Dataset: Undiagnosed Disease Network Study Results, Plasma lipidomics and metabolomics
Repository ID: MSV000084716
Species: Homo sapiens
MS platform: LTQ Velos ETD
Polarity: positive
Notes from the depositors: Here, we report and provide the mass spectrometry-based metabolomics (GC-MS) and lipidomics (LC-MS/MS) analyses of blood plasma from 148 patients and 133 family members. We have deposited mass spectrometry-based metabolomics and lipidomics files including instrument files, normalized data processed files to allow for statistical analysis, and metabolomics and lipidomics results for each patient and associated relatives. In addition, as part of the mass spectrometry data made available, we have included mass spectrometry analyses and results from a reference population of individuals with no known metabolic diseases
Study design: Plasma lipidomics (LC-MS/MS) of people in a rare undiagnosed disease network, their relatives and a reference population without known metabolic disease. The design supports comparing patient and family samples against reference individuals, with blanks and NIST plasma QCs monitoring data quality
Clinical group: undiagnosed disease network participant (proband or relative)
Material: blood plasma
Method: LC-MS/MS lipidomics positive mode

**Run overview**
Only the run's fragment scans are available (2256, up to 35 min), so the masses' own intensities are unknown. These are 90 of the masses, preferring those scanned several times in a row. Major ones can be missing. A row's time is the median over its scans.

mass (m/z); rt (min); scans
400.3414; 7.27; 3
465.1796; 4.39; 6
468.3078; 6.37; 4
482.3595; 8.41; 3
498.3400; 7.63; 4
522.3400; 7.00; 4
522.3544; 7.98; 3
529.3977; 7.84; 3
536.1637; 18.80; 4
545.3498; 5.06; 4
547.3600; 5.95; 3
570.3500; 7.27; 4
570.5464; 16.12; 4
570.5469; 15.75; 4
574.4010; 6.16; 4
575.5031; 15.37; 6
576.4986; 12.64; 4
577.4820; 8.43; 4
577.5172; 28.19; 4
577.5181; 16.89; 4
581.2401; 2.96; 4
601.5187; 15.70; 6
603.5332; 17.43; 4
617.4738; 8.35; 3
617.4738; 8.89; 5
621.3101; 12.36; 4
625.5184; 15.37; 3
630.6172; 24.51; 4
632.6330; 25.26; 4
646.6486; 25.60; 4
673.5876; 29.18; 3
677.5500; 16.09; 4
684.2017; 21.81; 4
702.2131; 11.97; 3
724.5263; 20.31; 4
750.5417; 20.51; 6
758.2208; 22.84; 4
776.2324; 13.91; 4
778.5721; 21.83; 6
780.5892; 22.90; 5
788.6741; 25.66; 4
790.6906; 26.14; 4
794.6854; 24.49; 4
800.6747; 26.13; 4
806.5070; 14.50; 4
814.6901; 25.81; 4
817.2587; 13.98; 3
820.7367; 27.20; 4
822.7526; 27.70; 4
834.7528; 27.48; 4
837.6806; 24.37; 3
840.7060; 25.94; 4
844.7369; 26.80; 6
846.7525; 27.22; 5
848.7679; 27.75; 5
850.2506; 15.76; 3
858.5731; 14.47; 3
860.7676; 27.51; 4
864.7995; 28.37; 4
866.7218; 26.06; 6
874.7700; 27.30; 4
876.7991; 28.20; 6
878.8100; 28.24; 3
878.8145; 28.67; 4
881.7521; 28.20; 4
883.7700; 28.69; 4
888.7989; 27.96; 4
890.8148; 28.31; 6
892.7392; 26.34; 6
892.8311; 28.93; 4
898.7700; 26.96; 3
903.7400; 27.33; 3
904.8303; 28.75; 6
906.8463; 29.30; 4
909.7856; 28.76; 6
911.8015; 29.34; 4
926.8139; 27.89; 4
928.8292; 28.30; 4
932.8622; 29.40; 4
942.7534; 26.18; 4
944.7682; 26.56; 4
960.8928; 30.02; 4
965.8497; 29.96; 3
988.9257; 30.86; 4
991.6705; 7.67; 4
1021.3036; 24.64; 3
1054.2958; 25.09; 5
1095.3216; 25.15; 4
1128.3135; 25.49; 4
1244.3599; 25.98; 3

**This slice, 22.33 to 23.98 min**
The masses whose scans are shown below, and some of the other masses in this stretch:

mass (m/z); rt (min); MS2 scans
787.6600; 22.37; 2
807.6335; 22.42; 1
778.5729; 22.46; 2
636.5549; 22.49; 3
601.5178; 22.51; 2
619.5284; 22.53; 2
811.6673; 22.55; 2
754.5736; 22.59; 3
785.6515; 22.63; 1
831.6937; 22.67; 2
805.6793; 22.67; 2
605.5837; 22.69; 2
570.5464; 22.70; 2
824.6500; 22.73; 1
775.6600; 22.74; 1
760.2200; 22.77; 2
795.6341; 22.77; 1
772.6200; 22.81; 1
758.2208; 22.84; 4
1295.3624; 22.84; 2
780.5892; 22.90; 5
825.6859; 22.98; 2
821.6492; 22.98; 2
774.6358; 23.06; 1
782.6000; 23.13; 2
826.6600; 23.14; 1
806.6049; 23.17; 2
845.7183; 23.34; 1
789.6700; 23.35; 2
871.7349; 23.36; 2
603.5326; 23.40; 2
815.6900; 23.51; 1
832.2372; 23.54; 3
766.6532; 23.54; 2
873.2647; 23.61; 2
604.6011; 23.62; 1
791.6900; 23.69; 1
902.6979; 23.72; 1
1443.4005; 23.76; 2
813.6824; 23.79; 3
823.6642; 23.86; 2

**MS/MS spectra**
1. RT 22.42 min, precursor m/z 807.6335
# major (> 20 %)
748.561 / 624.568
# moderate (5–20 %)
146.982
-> Tentatively the lipid SM 40:2;O2 (C45H89N2O6P, [M+Na]+).
Peaks:
  146.982 = C2H5NaO4P+
  624.568 = C40H75NNaO2+
  748.561 = C42H80NNaO6P+ loss of C3H9N

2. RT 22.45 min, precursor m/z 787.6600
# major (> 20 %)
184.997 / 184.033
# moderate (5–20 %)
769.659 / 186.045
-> Tentative composition C45H90N2O6P+. The selected precursor is its M+2 isotope peak.

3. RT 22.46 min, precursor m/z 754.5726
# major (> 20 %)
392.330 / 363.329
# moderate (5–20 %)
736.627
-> Tentative composition C43H81NO7P+.

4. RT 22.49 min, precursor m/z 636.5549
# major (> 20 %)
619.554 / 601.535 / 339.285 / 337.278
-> Tentative composition C39H74NO5+. Some main peaks are unassigned, so the spectrum may be mixed.

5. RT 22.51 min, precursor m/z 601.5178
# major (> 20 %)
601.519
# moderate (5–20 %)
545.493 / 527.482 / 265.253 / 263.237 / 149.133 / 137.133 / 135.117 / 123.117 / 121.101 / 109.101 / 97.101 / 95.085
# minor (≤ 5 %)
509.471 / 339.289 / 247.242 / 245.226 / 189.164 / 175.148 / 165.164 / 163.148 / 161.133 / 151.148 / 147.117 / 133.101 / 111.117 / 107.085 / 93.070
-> Tentative composition C39H69O4+.
Peaks:
  93.070 = C7H9+
  95.085 = C7H11+
  97.101 = C7H13+
  107.085 = C8H11+
  109.101 = C8H13+
  111.117 = C8H15+
  121.101 = C9H13+
  123.117 = C9H15+
  133.101 = C10H13+
  135.117 = C10H15+
  137.133 = C10H17+
  147.117 = C11H15+
  149.133 = C11H17+
  151.148 = C11H19+
  161.133 = C12H17+
  163.148 = C12H19+
  165.164 = C12H21+
  175.148 = C13H19+
  189.164 = C14H21+
  245.226 = C18H29+
  247.242 = C18H31+
  263.237 = C18H31O+
  265.253 = C18H33O+
  339.289 = C21H39O3+
  509.471 = C36H61O+ loss of C3H8O3
  527.482 = C36H63O2+ loss of C3H6O2
  545.493 = C36H65O3+ loss of C3H4O
  601.519 = precursor

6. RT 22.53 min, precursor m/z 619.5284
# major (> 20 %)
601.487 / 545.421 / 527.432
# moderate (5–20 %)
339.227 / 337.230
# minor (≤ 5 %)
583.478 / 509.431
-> Ion formula C39H71O5+; adduct and structure open. This scan alone may not settle the call. Some main peaks are unassigned, so the spectrum may be mixed.

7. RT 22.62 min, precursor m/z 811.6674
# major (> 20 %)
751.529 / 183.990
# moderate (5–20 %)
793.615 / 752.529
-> Ion formula C47H92N2O6P+; adduct and structure open. This scan alone may not settle the call. Some main peaks are unassigned, so the spectrum may be mixed.

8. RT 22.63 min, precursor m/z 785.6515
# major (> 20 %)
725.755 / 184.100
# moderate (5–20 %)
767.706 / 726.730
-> Tentatively the lipid SM 40:2;O2 (C45H89N2O6P, [M+H]+).

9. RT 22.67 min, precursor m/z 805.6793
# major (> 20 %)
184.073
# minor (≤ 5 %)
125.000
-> Tentative composition C45H94N2O7P+.
Peaks:
  125.000 = C2H6O4P+
  184.073 = C5H15NO4P+

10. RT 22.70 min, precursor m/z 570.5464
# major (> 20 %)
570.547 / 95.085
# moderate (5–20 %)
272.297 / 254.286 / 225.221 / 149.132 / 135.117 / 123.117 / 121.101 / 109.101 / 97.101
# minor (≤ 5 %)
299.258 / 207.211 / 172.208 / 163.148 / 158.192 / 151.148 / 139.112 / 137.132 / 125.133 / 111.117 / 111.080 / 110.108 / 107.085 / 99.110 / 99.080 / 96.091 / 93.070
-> Tentative composition C35H72NO4+. This scan alone may not settle the call.
Peaks:
  93.070 = C7H9+
  95.085 = C7H11+
  97.101 = C7H13+
  99.080 = C6H11O+
  107.085 = C8H11+
  109.101 = C8H13+
  111.080 = C7H11O+
  111.117 = C8H15+
  121.101 = C9H13+
  123.117 = C9H15+
  125.133 = C9H17+
  135.117 = C10H15+
  137.132 = C10H17+
  139.112 = C9H15O+
  149.132 = C11H17+
  151.148 = C11H19+
  163.148 = C12H19+
  207.211 = C15H27+
  225.221 = C15H29O+
  299.258 = C18H35O3+
  570.547 = precursor

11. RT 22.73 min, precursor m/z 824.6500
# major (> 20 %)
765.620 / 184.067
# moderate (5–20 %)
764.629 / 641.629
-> Tentative composition C48H91NO7P+. This scan alone may not settle the call. Some main peaks are unassigned, so the spectrum may be mixed.

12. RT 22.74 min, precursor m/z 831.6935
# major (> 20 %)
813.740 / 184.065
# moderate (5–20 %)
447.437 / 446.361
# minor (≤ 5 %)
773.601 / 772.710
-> Tentative composition C47H96N2O7P+. This scan alone may not settle the call.
Peaks:
  446.361 = C28H48NO3+

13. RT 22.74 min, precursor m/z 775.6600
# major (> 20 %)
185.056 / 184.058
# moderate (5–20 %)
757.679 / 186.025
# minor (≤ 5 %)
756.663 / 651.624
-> Tentative composition C44H90N2O6P+. The selected precursor is its M+2 isotope peak.

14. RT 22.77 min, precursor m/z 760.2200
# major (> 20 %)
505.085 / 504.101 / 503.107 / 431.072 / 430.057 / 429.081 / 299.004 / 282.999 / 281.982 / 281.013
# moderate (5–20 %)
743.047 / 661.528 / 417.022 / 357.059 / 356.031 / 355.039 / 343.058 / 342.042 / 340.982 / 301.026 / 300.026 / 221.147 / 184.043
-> Likely siloxane background ion. This scan alone may not settle the call.

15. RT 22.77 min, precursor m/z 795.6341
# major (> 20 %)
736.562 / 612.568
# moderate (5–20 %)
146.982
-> Likely formula C44H89N2O6P ([M+Na]+, ion C44H89N2NaO6P+). Class: Sphingolipids.
Peaks:
  146.982 = C2H5NaO4P+
  612.568 = C39H75NNaO2+
  736.562 = C41H80NNaO6P+ loss of C3H9N

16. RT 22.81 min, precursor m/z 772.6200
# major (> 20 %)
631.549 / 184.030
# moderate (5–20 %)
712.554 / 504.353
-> Tentative composition C44H87NO7P+.

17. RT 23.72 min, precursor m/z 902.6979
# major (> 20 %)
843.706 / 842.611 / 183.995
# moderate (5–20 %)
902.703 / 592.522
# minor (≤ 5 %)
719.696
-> Likely the lipid PC O-46:7 (C54H96NO7P, [M+H]+). This scan alone may not settle the call.

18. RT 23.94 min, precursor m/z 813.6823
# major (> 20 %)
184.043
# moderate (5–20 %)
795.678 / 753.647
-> Likely the lipid SM 42:2;O2 (C47H93N2O6P, [M+H]+). This scan alone may not settle the call.

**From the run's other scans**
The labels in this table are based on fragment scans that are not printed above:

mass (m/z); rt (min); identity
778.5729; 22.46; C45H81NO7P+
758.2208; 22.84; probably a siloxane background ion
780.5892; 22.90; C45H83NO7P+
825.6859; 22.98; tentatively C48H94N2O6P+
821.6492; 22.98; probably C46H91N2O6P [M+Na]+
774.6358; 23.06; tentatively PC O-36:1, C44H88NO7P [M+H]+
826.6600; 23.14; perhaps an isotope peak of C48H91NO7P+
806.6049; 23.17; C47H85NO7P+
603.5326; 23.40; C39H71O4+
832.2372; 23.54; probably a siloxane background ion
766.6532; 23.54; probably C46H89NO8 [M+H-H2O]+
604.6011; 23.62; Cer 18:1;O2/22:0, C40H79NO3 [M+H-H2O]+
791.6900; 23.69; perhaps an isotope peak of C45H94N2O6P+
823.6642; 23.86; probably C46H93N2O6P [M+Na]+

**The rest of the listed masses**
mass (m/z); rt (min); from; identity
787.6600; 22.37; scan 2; perhaps an isotope peak of C45H90N2O6P+
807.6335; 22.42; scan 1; tentatively SM 40:2;O2, C45H89N2O6P [M+Na]+
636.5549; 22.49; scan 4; tentatively C39H74NO5+ (the spectrum may be mixed)
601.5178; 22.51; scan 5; tentatively C39H69O4+
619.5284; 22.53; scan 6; probably C39H71O5+ (the spectrum may be mixed)
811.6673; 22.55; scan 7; probably C47H92N2O6P+ (the spectrum may be mixed)
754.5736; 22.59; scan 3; tentatively C43H81NO7P+
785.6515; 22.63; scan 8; tentatively SM 40:2;O2, C45H89N2O6P [M+H]+
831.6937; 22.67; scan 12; tentatively C47H96N2O7P+
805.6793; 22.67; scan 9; tentatively C45H94N2O7P+
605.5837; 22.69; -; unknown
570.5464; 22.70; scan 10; tentatively C35H72NO4+
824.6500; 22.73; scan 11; tentatively C48H91NO7P+ (the spectrum may be mixed)
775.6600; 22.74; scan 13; perhaps an isotope peak of C44H90N2O6P+
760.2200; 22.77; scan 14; probably a siloxane background ion
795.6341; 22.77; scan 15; probably C44H89N2O6P [M+Na]+
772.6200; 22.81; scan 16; tentatively C44H87NO7P+
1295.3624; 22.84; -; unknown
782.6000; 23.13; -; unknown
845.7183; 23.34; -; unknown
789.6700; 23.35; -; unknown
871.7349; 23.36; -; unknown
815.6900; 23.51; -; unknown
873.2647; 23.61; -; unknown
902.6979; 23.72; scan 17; likely PC O-46:7, C54H96NO7P [M+H]+
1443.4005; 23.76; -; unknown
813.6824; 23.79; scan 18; likely SM 42:2;O2, C47H93N2O6P [M+H]+